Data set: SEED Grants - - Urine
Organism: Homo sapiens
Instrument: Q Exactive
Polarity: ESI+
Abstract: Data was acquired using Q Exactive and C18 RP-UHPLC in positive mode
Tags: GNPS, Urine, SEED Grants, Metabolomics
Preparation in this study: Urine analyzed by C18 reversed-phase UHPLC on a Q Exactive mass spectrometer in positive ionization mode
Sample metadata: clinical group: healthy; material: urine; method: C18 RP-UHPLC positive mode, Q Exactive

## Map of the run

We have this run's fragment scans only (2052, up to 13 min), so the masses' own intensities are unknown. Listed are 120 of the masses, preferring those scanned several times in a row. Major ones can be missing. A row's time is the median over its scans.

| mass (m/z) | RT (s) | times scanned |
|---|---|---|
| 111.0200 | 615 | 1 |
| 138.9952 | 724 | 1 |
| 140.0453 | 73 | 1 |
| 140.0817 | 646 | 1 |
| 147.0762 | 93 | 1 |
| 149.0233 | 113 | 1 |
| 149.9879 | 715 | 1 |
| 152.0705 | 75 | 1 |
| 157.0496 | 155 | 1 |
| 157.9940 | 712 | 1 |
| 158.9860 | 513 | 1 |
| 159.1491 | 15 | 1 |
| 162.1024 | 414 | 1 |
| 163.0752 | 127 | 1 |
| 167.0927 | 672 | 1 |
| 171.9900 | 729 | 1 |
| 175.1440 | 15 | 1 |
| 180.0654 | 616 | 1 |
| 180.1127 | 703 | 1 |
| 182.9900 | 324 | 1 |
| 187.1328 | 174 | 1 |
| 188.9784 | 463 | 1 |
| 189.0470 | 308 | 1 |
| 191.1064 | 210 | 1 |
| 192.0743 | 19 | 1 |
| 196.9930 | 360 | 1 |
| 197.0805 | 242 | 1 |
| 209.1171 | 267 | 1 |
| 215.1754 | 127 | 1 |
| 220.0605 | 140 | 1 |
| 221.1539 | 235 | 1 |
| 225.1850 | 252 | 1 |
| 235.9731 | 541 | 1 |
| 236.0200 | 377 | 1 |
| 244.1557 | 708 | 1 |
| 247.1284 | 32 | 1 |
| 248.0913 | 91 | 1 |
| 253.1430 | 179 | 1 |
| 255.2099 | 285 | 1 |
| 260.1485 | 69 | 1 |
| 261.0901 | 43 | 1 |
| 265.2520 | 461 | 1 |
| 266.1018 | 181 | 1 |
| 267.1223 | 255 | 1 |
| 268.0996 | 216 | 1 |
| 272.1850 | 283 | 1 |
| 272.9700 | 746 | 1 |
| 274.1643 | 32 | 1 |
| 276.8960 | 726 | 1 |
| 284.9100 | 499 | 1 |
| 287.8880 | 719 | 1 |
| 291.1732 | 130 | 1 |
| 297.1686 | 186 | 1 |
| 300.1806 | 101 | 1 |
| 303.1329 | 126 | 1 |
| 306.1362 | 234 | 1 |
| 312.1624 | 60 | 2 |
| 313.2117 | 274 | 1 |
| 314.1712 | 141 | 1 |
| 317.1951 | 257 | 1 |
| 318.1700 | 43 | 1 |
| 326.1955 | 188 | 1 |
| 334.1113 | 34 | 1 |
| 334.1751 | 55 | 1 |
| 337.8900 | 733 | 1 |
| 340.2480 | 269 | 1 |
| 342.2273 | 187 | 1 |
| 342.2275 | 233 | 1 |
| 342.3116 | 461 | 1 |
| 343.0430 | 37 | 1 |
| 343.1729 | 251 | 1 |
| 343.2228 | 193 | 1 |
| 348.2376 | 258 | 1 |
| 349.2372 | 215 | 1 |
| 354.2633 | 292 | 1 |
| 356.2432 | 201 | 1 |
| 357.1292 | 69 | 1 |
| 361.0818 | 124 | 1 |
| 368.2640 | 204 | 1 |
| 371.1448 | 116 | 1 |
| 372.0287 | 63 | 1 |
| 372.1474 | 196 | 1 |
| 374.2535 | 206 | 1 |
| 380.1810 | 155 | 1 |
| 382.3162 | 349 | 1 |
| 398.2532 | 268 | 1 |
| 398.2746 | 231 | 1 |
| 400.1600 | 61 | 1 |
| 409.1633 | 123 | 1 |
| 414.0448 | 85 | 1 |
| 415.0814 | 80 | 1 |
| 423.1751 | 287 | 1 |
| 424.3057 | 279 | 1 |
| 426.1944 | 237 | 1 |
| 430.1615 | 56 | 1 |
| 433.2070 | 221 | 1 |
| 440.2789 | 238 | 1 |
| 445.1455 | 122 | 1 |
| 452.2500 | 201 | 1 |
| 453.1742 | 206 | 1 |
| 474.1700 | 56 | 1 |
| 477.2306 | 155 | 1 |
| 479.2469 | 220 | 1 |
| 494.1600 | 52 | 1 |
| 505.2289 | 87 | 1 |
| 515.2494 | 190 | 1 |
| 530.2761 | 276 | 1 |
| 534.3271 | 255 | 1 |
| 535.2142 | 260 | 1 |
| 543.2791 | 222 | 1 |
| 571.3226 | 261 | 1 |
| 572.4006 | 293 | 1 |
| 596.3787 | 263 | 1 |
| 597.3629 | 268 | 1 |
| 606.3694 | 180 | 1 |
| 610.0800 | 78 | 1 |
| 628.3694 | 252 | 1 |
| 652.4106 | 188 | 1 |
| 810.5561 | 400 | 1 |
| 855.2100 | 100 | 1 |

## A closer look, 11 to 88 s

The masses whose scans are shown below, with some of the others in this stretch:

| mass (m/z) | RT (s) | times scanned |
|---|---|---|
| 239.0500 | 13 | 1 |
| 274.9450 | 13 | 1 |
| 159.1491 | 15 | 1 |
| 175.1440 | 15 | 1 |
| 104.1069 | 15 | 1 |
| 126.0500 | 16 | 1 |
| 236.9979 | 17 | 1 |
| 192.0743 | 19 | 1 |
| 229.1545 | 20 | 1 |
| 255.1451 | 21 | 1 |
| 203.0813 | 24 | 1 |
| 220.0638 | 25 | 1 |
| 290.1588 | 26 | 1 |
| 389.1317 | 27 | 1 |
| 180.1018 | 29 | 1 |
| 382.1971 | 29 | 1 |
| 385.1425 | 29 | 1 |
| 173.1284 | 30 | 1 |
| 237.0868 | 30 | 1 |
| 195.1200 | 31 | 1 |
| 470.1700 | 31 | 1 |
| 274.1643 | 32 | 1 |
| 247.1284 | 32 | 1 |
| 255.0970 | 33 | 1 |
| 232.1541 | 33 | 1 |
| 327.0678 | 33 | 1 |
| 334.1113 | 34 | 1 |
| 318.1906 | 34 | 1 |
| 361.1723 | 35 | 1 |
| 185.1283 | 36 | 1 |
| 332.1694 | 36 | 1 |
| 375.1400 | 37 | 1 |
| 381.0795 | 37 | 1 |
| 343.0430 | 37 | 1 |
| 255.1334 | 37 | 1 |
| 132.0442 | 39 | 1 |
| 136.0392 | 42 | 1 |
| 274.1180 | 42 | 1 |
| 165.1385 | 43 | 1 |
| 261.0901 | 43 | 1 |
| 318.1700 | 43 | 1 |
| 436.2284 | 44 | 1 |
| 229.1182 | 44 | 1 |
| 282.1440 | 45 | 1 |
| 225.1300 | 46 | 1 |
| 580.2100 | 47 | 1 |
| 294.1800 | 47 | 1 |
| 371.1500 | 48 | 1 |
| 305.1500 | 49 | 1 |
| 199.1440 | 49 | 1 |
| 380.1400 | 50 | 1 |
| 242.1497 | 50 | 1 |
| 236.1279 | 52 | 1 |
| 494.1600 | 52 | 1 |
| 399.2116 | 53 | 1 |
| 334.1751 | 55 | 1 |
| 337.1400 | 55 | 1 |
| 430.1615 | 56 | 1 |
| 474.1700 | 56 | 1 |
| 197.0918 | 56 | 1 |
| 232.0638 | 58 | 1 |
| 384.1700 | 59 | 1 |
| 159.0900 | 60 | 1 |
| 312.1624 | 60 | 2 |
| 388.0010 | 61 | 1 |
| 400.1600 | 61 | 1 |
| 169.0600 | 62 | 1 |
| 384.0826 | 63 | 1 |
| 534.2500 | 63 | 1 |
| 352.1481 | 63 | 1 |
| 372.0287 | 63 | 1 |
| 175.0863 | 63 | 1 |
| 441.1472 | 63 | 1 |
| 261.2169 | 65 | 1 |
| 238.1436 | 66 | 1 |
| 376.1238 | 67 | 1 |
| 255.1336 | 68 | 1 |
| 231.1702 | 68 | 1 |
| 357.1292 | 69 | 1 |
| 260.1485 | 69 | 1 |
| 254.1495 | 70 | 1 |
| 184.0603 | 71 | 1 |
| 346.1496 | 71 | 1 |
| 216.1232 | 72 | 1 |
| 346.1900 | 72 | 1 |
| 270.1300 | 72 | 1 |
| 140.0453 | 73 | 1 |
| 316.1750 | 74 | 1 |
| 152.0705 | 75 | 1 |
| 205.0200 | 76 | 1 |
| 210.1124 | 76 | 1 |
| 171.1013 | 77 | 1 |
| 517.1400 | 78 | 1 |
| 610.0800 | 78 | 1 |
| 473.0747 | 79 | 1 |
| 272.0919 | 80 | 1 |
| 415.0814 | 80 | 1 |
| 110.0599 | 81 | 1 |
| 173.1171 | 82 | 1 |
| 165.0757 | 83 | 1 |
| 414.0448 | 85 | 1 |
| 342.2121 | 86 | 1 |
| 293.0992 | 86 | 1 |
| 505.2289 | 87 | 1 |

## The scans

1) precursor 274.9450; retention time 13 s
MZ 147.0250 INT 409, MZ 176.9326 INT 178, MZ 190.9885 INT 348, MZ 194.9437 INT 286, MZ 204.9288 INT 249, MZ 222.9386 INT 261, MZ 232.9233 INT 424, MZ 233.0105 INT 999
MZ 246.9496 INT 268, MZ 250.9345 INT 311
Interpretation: Losses from the precursor: CO to 246.9496.

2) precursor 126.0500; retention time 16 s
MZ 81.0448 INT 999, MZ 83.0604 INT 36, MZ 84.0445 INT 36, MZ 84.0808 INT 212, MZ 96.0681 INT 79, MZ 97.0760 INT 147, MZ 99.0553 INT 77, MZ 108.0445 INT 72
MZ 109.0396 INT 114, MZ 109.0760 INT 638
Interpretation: No annotation.

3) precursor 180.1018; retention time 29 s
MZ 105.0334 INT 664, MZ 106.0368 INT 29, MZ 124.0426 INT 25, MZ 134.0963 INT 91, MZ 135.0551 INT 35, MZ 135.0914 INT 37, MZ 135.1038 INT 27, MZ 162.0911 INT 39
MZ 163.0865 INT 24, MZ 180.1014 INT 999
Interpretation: Ion C10H14NO2+, likely [M+H]+ of C10H13NO2; structure open.
Fragment ions:
180.1014 C10H14NO2+ (precursor)
162.0911 C10H12NO+ (H2O lost)
134.0963 C9H12N+ (CH2O2 lost)
105.0334 C7H5O+ (C3H9NO lost)
Candidates, with the chance of each:
Benzoylacetone, CC(=O)CC(=O)c1ccccc1 as [M+NH4]+ 6%
N-(3-hydroxypropyl)benzamide, O=C(NCCCO)c1ccccc1 as [M+H]+ 5%
N-(2-hydroxypropyl)benzamide, CC(O)CN=C(O)c1ccccc1 as [M+H]+ 3%
other 86%

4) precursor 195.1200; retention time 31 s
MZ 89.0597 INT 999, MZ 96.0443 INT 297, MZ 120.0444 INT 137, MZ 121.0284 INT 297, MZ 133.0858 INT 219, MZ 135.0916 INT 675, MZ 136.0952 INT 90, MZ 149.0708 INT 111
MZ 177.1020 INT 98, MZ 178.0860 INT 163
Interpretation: Not annotated.

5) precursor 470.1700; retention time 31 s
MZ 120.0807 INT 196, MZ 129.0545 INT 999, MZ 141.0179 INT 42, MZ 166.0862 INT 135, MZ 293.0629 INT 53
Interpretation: Small ions: 129.0545 C6H9O3+, 120.0807 C8H10N+. Often a marker: 120.0807 (phenylalanine immonium); isomers are possible.

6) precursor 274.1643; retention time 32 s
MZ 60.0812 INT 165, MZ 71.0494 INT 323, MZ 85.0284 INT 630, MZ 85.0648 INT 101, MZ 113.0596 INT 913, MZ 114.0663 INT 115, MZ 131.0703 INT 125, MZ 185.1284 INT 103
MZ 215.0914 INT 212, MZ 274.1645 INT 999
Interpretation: CAR 6:1;O, C13H23NO5, [M+H]+; acylcarnitine by its class-specific fragments.
Fragment ions:
274.1645 C13H24NO5+ (precursor)
215.0914 C10H15O5+ (C3H9N lost)
131.0703 C6H11O3+
113.0596 C6H9O2+
85.0648 C5H9O+
85.0284 C4H5O2+
71.0494 C4H7O+
60.0812 C3H10N+

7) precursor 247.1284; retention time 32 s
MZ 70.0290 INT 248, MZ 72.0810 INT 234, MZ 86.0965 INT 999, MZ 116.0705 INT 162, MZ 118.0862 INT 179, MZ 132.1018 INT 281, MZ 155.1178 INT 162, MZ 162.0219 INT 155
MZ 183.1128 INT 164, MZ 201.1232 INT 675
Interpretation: Ion C10H19N2O5+, likely [M+H]+ of C10H18N2O5; structure open.
Fragment ions:
201.1232 C9H17N2O3+ (CH2O2 lost)
183.1128 C9H15N2O2+ (CH2O2 + H2O lost)
155.1178 C8H15N2O+ (C2H4O4 lost)
132.1018 C6H14NO2+
118.0862 C5H12NO2+
116.0705 C5H10NO2+
86.0965 C5H12N+
72.0810 C4H10N+
70.0290 C3H4NO+
Candidates for C10H18N2O5 [M+H]+, with the chance of each:
beta-Aspartylleucine, CC(C)CC(NC(=O)CC(N)C(=O)O)C(=O)O 43%
Asp-Ile, CCC(C)C(NC(=O)C(N)CC(=O)O)C(=O)O 3%
other 54%

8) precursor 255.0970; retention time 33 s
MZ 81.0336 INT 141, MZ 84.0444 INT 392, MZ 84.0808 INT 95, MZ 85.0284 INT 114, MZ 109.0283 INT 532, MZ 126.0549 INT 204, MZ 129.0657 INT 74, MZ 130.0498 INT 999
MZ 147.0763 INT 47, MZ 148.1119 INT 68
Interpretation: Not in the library, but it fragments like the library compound (CC=CC=CC(=O)NC(CCC(N)=O)C(=O)O) offset by +13.9793 = +O -H2. Likely C11H14N2O5, observed as [M+H]+. Likely change: CH2 oxidized to a carbonyl. The scaffold is a hypothesis.
Fragment ions:
147.0763 C5H11N2O3+
130.0498 C5H8NO3+
129.0657 C5H9N2O2+
126.0549 C6H8NO2+
109.0283 C6H5O2+
85.0284 C4H5O2+
84.0444 C4H6NO+
81.0336 C5H5O+

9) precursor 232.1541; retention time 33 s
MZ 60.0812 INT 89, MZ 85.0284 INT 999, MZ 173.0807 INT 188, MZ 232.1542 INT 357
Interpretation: Lipid: CAR 4:0 (C11H21NO4, [M+H]+).
Fragment ions:
232.1542 C11H22NO4+ (precursor)
173.0807 C8H13O4+ (C3H9N lost)
85.0284 C4H5O2+
60.0812 C3H10N+

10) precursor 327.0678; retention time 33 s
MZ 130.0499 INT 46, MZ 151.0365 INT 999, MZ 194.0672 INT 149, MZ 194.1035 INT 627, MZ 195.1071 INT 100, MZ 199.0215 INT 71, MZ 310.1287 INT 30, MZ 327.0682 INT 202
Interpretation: Ion C12H16NaO9+, likely [M+Na]+ of C12H16O9; structure open. Class: Organooxygen compounds.
Fragment ions:
327.0682 C12H16NaO9+ (precursor)
199.0215 C6H8NaO6+
151.0365 C6H8NaO3+
Candidates for C12H16O9 [M+Na]+, with the chance of each:
CC1=C(OC2OC(C(=O)O)C(O)C(O)C2O)C(=O)C(C)O1 (in silico) 11%
other 89%

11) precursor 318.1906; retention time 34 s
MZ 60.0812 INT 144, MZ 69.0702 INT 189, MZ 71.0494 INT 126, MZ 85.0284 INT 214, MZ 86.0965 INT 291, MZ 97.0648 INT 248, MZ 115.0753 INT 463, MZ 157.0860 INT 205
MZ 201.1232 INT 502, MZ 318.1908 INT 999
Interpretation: Lipid: CAR 8:1;O2 (C15H27NO6, [M+H]+).
Fragment ions:
318.1908 C15H28NO6+ (precursor)
157.0860 C8H13O3+
115.0753 C6H11O2+
97.0648 C6H9O+
86.0965 C5H12N+
85.0284 C4H5O2+
71.0494 C4H7O+
69.0702 C5H9+
60.0812 C3H10N+

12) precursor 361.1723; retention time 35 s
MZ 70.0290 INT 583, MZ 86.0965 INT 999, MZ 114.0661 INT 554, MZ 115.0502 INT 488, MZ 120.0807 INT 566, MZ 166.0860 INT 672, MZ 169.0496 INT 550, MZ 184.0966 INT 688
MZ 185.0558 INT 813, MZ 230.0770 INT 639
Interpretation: Ion C14H25N4O7+, likely [M+H]+ of C14H24N4O7; structure open.
Fragment ions:
230.0770 C8H12N3O5+
185.0558 C7H9N2O4+
184.0966 C9H14NO3+
169.0496 C8H9O4+
166.0860 C9H12NO2+
120.0807 C8H10N+
115.0502 C4H7N2O2+
114.0661 C4H8N3O+
86.0965 C5H12N+
70.0290 C3H4NO+

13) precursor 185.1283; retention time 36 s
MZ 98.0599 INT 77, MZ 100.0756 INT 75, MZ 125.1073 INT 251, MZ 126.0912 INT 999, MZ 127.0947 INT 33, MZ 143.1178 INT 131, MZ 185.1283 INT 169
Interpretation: The ion is C9H17N2O2+. Class: Pyrrolidines.
Fragment ions:
185.1283 C9H17N2O2+ (precursor)
143.1178 C7H15N2O+ (C2H2O lost)
126.0912 C7H12NO+ (C2H5NO lost)
125.1073 C7H13N2+ (C2H4O2 lost)
100.0756 C5H10NO+ (C4H7NO lost)
98.0599 C5H8NO+ (C4H9NO lost)

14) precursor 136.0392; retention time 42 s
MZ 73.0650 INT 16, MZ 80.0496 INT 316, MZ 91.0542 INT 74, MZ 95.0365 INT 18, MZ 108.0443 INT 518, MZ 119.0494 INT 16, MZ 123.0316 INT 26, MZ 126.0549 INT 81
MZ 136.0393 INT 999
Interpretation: The ion is C7H6NO2+. Class: Benzene and substituted derivatives.
Fragment ions:
136.0393 C7H6NO2+ (precursor)
108.0443 C6H6NO+ (CO lost)
80.0496 C5H6N+ (C2O2 lost)

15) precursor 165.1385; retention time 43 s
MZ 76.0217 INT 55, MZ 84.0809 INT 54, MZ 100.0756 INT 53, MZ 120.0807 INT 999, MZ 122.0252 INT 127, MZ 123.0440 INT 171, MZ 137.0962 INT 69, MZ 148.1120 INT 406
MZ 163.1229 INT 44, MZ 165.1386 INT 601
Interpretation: The ion is C10H17N2+.
Fragment ions:
165.1386 C10H17N2+ (precursor)
148.1120 C10H14N+ (NH3 lost)
120.0807 C8H10N+ (C2H7N lost)
84.0809 C5H10N+ (C5H7N lost)

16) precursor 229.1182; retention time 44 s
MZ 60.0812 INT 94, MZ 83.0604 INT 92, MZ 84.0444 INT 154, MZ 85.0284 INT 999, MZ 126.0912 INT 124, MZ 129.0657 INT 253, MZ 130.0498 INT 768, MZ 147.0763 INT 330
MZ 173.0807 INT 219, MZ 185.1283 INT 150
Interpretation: Ion C10H17N2O4+, likely [M+H]+ of C10H16N2O4; structure open. Class: Carboxylic acids and derivatives.
Fragment ions:
185.1283 C9H17N2O2+ (CO2 lost)
173.0807 C8H13O4+ (C2H4N2 lost)
147.0763 C5H11N2O3+ (C5H6O lost)
130.0498 C5H8NO3+ (C5H9NO lost)
129.0657 C5H9N2O2+
126.0912 C7H12NO+
85.0284 C4H5O2+
84.0444 C4H6NO+
83.0604 C4H7N2+
60.0812 C3H10N+

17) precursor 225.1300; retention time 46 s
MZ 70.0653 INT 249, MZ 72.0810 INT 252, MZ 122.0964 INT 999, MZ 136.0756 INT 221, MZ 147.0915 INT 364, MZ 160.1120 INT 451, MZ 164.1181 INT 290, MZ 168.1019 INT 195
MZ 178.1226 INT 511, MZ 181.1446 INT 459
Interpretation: Small ions: 164.1181 C9H14N3+.

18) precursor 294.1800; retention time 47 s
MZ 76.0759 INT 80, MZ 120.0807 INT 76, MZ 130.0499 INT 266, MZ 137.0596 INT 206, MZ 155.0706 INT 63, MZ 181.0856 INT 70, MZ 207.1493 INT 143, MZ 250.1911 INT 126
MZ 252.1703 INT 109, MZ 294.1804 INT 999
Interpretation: Losses from the precursor: C2H2O to 252.1703, CO2 to 250.1911. Small ions: 155.0706 C8H11O3+, 130.0499 C5H8NO3+, 120.0807 C8H10N+, 76.0759 C3H10NO+. Often a marker: 120.0807 (phenylalanine immonium); isomers are possible. Tentative formulas, best first: C15H24N3O3+ 0.26.

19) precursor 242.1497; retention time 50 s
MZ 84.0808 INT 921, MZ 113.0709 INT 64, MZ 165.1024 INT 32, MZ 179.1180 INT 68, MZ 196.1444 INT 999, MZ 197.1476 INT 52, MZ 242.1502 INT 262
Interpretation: Ion C11H20N3O3+, likely [M+H]+ of C11H19N3O3; structure open. Class: Carboxylic acids and derivatives.
Fragment ions:
242.1502 C11H20N3O3+ (precursor)
196.1444 C10H18N3O+ (CH2O2 lost)
179.1180 C10H15N2O+ (CH5NO2 lost)
113.0709 C5H9N2O+
84.0808 C5H10N+
Candidates for C11H19N3O3 [M+H]+, with the chance of each:
N6-[(2R)-3,4-Dihydro-2H-pyrrol-2-ylcarbonyl]-lysine, NC(CCCCNC(=O)C1CCC=N1)C(=O)O 33%
2-amino-6-[[(2S)-2-aminopent-4-ynoyl]amino]hexanoic acid, C#CCC(N)C(=O)NCCCCC(N)C(=O)O 5%
other 62%

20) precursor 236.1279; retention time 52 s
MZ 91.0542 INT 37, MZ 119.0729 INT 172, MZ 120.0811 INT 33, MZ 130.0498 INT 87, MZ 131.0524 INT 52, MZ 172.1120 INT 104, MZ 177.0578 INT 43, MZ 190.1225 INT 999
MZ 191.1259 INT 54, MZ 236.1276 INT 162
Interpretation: Ion C13H18NO3+, likely [M+H]+ of C13H17NO3; structure open. Class: Carboxylic acids and derivatives.
Fragment ions:
236.1276 C13H18NO3+ (precursor)
190.1225 C12H16NO+ (CH2O2 lost)
172.1120 C12H14N+ (CH2O2 + H2O lost)
130.0498 C5H8NO3+
119.0729 C8H9N+•
Candidates for C13H17NO3 [M+H]+, with the chance of each:
CC(=O)C(C)NC(Cc1ccccc1)C(=O)O (in silico) 19%
other 81%

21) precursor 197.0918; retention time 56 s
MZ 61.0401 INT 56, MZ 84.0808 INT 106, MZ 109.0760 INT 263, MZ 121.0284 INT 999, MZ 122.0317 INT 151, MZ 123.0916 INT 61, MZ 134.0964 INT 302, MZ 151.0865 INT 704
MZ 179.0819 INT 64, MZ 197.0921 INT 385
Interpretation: The ion is C9H13N2O3+.
Fragment ions:
197.0921 C9H13N2O3+ (precursor)
179.0819 C9H11N2O2+ (H2O lost)
151.0865 C8H11N2O+ (CH2O2 lost)
123.0916 C7H11N2+ (C2H2O3 lost)
121.0284 C7H5O2+ (C2H8N2O lost)
109.0760 C6H9N2+ (C3H4O3 lost)
84.0808 C5H10N+

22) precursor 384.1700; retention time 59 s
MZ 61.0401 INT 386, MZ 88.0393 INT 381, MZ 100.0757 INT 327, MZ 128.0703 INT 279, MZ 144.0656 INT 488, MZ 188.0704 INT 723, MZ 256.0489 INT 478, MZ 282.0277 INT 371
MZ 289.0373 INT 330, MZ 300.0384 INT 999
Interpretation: Small ions: 144.0656 C6H10NO3+, 100.0757 C5H10NO+, 88.0393 C3H6NO2+.

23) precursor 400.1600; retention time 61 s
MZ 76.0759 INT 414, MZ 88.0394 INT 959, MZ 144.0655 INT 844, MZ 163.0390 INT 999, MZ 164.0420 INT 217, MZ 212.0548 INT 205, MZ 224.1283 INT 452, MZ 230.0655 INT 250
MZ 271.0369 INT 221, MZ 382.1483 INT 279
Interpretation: Best ion formula, uncertain: C18H26NO9+.
Fragment ions:
382.1483 C18H24NO8+ (H2O lost)
230.0655 C9H12NO6+
224.1283 C12H18NO3+
212.0548 C9H10NO5+
163.0390 C9H7O3+
144.0655 C6H10NO3+
88.0394 C3H6NO2+
76.0759 C3H10NO+

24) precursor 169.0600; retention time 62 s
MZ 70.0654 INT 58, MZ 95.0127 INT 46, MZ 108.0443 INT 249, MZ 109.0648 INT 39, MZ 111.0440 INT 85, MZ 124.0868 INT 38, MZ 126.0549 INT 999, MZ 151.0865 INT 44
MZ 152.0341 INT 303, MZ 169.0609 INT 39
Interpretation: Ion C7H9N2O3+, likely [M+H]+ of C7H8N2O3; structure open.
Fragment ions:
169.0609 C7H9N2O3+ (precursor)
152.0341 C7H6NO3+ (NH3 lost)
126.0549 C6H8NO2+ (HNCO lost)
111.0440 C6H7O2+ (CH2N2O lost)
108.0443 C6H6NO+ (CH3NO2 lost)
95.0127 C5H3O2+ (C2H6N2O lost)
70.0654 C4H8N+ (C3HNO3 lost)

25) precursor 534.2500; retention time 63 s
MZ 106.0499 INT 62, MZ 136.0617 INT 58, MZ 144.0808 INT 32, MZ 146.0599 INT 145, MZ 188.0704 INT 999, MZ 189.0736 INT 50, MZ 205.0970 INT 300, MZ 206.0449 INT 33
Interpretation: Small ions: 136.0617 C5H6N5+, 106.0499 C3H8NO3+.

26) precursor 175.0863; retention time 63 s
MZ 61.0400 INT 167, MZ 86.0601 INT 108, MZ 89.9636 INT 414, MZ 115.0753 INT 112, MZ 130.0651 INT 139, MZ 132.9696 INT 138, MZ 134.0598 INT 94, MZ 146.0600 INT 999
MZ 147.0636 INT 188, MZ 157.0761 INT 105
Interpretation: The ion is C10H11N2O+.
Fragment ions:
157.0761 C10H9N2+ (H2O lost)
146.0600 C9H8NO+ (CH3N lost)
134.0598 C8H8NO+ (C2H3N lost)
130.0651 C9H8N+ (CH3NO lost)
86.0601 C4H8NO+ (C6H3N lost)

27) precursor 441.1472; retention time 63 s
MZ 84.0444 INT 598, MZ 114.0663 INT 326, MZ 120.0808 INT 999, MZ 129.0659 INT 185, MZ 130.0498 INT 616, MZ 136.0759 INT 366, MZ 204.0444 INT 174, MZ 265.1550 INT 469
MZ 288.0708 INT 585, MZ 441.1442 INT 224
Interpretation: Ion C19H25N2O10+, likely [M+H]+ of C19H24N2O10; structure open. Class: Carboxylic acids and derivatives.
Fragment ions:
288.0708 C11H14NO8+
265.1550 C14H21N2O3+
136.0759 C8H10NO+
130.0498 C5H8NO3+
129.0659 C5H9N2O2+
120.0808 C8H10N+
84.0444 C4H6NO+
Candidates for C19H24N2O10 [M+H]+, with the chance of each:
NC(=O)CCC(NC(=O)Cc1ccccc1)C(=O)OC1OC(C(=O)O)C(O)C(O)C1O (in silico) 10%
other 90%

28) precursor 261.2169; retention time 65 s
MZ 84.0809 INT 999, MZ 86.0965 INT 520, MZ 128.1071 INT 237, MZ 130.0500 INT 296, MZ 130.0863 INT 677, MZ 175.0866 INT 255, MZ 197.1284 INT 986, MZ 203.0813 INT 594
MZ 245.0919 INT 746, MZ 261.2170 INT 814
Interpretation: The ion is C13H29N2O3+. Class: Carboxylic acids and derivatives.
Fragment ions:
261.2170 C13H29N2O3+ (precursor)
130.0863 C6H12NO2+
130.0500 C5H8NO3+
128.1071 C7H14NO+
86.0965 C5H12N+
84.0809 C5H10N+

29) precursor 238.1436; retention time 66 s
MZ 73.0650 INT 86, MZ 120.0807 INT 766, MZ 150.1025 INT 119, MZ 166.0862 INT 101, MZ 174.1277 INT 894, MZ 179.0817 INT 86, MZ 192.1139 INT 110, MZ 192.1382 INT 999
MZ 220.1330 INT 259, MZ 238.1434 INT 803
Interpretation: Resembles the [M+H]+ spectrum of a known compound (CC(O)CNC(Cc1ccccc1)C(=O)O, m/z 224.1281); the precursor differs by +CH2. Formula C13H19NO3, [M+H]+. The link is tentative.
Fragment ions:
238.1434 C13H20NO3+ (precursor)
220.1330 C13H18NO2+ (H2O lost)
192.1382 C12H18NO+ (CH2O2 lost)
174.1277 C12H16N+ (CH2O2 + H2O lost)
120.0807 C8H10N+

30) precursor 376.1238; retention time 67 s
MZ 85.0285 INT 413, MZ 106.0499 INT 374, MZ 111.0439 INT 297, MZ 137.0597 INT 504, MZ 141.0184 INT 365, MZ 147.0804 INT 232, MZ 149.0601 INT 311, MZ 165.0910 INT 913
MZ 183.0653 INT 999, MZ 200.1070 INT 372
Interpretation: Best ion formula, uncertain: C15H22NO10+.
Fragment ions:
200.1070 C13H14NO+
183.0653 C9H11O4+
165.0910 C10H13O2+
149.0601 C9H9O2+
147.0804 C10H11O+
141.0184 C6H5O4+
137.0597 C8H9O2+
111.0439 C6H7O2+
85.0285 C4H5O2+

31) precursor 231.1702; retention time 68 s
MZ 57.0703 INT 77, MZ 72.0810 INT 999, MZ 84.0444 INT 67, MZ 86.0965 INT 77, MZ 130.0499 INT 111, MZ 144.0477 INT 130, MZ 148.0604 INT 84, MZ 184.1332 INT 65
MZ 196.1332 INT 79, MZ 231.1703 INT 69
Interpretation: The ion is C11H23N2O3+. Class: Carboxylic acids and derivatives.
Fragment ions:
231.1703 C11H23N2O3+ (precursor)
196.1332 C11H18NO2+ (H2O + NH3 lost)
184.1332 C10H18NO2+ (CH5NO lost)
130.0499 C5H8NO3+
86.0965 C5H12N+
84.0444 C4H6NO+
72.0810 C4H10N+
57.0703 C4H9+

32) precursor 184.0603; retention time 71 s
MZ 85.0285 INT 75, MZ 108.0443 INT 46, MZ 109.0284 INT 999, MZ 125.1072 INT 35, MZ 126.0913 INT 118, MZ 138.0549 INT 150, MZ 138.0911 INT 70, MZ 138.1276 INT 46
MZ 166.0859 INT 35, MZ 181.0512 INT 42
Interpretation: Ion C8H10NO4+, likely [M+H]+ of C8H9NO4; structure open. Class: Carboxylic acids and derivatives.
Fragment ions:
138.0549 C7H8NO2+ (CH2O2 lost)
109.0284 C6H5O2+ (C2H5NO2 lost)
108.0443 C6H6NO+ (C2H4O3 lost)
85.0285 C4H5O2+ (C4H5NO2 lost)

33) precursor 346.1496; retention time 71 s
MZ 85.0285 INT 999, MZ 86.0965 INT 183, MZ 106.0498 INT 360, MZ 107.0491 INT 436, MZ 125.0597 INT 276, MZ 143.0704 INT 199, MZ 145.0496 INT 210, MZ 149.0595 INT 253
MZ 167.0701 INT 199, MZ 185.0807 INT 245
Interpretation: The ion is C15H24NO8+.
Fragment ions:
185.0807 C9H13O4+
167.0701 C9H11O3+
149.0595 C9H9O2+
145.0496 C6H9O4+
143.0704 C7H11O3+
125.0597 C7H9O2+
107.0491 C7H7O+
85.0285 C4H5O2+

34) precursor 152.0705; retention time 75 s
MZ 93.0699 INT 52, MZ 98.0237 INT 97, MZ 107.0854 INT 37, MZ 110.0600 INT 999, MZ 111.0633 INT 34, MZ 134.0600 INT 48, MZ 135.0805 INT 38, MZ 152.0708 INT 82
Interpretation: The ion is C8H10NO2+. Possibly formed in the source.
Fragment ions:
152.0708 C8H10NO2+ (precursor)
134.0600 C8H8NO+ (H2O lost)
110.0600 C6H8NO+ (C2H2O lost)
98.0237 C4H4NO2+ (C4H6 lost)
93.0699 C7H9+ (CHNO2 lost)

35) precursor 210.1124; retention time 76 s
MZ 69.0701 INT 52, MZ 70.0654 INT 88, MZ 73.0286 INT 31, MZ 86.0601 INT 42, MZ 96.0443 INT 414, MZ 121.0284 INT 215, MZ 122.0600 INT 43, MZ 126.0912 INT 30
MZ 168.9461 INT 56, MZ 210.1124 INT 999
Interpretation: Ion C11H16NO3+, likely [M+H]+ of C11H15NO3; structure open.
Fragment ions:
210.1124 C11H16NO3+ (precursor)
126.0912 C7H12NO+ (C4H4O2 lost)
122.0600 C7H8NO+ (C4H8O2 lost)
121.0284 C7H5O2+ (C4H11NO lost)
96.0443 C5H6NO+
86.0601 C4H8NO+
73.0286 C3H5O2+
70.0654 C4H8N+
69.0701 C5H9+
Candidates for C11H15NO3 [M+H]+, with the chance of each:
CCC(C)C(C(=O)O)n1ccccc1=O (in silico) 7%
2-(2-formylpyrrol-1-yl)-4-methylpentanoic acid, CC(C)CC(C(=O)O)n1cccc1C=O 3%
2-(2-formylpyrrol-1-yl)-3-methylpentanoic acid, CCC(C)C(C(=O)O)n1cccc1C=O 3%
other 87%

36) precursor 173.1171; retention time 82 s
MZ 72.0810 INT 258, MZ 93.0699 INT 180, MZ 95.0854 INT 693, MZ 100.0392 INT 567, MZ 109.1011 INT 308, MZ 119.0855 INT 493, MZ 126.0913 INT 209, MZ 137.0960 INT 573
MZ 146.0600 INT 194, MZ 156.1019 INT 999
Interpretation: Ion C9H17O3+, likely [M+H]+ of C9H16O3; structure open.
Fragment ions:
137.0960 C9H13O+ (2 H2O lost)
119.0855 C9H11+ (3 H2O lost)
109.1011 C8H13+ (CH2O2 + H2O lost)
95.0854 C7H11+ (C2H6O3 lost)
93.0699 C7H9+

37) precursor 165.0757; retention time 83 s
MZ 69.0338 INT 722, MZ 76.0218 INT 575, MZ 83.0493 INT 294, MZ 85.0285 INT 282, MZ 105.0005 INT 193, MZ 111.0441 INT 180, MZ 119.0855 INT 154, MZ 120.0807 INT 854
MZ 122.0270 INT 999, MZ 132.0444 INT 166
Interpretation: Losses from the precursor: 3 H2O to 111.0441.

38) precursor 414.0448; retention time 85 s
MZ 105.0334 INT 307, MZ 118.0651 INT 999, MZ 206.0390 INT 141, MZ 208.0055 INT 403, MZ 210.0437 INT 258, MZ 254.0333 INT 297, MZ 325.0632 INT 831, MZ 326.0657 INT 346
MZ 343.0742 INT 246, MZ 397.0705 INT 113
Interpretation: Small ions: 118.0651 C8H8N+. Tentative formulas, best first: C11H16N3O12S+ 0.08.

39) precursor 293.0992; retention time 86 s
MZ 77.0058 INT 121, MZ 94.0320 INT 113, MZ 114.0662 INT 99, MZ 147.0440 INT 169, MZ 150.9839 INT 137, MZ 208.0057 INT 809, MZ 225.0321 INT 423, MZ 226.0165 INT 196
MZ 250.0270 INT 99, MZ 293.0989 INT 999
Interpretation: Small ions: 114.0662 C4H8N3O+.

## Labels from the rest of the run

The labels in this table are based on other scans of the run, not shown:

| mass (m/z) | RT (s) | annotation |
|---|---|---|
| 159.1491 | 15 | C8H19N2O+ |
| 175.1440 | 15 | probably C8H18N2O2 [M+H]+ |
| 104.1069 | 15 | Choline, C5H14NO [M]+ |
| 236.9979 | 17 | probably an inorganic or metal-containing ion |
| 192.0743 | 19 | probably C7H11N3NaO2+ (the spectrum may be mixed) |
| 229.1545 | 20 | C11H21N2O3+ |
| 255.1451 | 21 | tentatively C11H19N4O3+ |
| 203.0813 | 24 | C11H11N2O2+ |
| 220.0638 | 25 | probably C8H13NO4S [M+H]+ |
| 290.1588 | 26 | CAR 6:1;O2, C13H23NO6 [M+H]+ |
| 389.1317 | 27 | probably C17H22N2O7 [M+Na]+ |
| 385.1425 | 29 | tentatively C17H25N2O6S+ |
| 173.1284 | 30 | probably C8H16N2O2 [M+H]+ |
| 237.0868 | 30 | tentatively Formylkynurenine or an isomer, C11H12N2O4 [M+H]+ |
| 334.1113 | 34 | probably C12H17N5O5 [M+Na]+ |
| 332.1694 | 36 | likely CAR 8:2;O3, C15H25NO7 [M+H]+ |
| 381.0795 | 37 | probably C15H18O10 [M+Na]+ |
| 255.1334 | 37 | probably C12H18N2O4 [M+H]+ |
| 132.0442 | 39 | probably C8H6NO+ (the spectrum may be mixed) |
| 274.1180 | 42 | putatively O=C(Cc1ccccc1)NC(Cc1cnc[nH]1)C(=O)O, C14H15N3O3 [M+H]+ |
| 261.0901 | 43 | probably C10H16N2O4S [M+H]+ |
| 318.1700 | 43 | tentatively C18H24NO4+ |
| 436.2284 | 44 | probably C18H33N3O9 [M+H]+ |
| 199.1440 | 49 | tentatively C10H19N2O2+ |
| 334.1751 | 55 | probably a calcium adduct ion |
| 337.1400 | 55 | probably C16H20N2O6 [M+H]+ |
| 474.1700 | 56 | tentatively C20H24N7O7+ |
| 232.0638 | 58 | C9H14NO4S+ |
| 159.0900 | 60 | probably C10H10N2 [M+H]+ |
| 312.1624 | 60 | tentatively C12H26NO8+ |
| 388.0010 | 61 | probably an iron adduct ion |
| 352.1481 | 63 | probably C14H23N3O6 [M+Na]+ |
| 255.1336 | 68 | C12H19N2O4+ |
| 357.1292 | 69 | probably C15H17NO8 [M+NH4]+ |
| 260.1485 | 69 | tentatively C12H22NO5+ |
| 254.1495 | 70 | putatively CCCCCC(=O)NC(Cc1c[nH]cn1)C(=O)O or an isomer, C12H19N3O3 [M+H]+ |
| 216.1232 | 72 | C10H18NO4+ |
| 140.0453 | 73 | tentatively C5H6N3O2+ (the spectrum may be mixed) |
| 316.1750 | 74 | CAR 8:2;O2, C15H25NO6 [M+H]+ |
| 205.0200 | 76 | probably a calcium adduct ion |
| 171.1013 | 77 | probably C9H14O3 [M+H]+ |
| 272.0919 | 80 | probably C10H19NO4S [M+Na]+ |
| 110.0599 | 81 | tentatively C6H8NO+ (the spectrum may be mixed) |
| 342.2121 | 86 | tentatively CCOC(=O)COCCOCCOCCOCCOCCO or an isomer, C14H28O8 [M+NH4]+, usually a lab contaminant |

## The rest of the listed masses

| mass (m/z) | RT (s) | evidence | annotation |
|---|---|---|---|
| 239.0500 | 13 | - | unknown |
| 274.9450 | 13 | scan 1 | unknown |
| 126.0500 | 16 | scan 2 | unknown |
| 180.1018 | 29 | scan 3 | probably C10H13NO2 [M+H]+ |
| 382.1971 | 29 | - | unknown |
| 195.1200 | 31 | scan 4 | unknown |
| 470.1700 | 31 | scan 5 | unknown |
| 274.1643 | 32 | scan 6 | CAR 6:1;O, C13H23NO5 [M+H]+ |
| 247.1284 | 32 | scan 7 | probably C10H18N2O5 [M+H]+ |
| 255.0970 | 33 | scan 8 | probably C11H14N2O5 [M+H]+ |
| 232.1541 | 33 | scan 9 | CAR 4:0, C11H21NO4 [M+H]+ |
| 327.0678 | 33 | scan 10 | probably C12H16O9 [M+Na]+ |
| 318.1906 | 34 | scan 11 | CAR 8:1;O2, C15H27NO6 [M+H]+ |
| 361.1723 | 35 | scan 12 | probably C14H24N4O7 [M+H]+ |
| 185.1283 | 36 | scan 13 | C9H17N2O2+ |
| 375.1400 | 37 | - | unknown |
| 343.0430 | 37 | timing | probably [M+K]+ of the molecule that gives 327.0678 (C12H16O9) |
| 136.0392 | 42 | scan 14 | C7H6NO2+ |
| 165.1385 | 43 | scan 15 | C10H17N2+ |
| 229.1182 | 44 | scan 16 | probably C10H16N2O4 [M+H]+ |
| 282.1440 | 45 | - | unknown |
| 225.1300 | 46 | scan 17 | unknown |
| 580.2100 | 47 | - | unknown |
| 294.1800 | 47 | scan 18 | unknown |
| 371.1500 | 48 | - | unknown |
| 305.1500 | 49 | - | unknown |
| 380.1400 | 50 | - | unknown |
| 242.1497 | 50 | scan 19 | probably C11H19N3O3 [M+H]+ |
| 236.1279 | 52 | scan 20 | probably C13H17NO3 [M+H]+ |
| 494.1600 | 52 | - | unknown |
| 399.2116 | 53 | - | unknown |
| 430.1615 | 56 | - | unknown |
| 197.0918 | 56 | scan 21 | C9H13N2O3+ |
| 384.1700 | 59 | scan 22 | unknown |
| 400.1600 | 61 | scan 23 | tentatively C18H26NO9+ |
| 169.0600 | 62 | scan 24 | probably C7H8N2O3 [M+H]+ |
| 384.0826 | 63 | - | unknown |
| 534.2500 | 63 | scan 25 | unknown |
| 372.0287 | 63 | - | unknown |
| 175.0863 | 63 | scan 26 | C10H11N2O+ |
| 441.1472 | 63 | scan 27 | probably C19H24N2O10 [M+H]+ |
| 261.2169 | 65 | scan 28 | C13H29N2O3+ |
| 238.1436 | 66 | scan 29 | probably C13H19NO3 [M+H]+ |
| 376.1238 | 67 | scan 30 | tentatively C15H22NO10+ |
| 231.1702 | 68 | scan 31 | C11H23N2O3+ |
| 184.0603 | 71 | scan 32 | probably C8H9NO4 [M+H]+ |
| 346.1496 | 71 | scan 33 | C15H24NO8+ |
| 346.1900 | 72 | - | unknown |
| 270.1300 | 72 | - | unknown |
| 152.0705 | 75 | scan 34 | C8H10NO2+ |
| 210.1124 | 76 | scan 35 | probably C11H15NO3 [M+H]+ |
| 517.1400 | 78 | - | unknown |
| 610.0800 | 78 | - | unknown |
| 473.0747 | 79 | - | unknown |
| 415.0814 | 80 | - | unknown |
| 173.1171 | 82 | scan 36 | probably C9H16O3 [M+H]+ |
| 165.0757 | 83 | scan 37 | unknown |
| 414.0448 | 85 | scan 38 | unknown |
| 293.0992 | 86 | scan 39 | unknown |
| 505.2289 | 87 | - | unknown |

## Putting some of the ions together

- At 33 s, 2 masses probably come from one molecule, C12H16O9: 327.0678 [M+Na]+ and 343.0430 [M+K]+.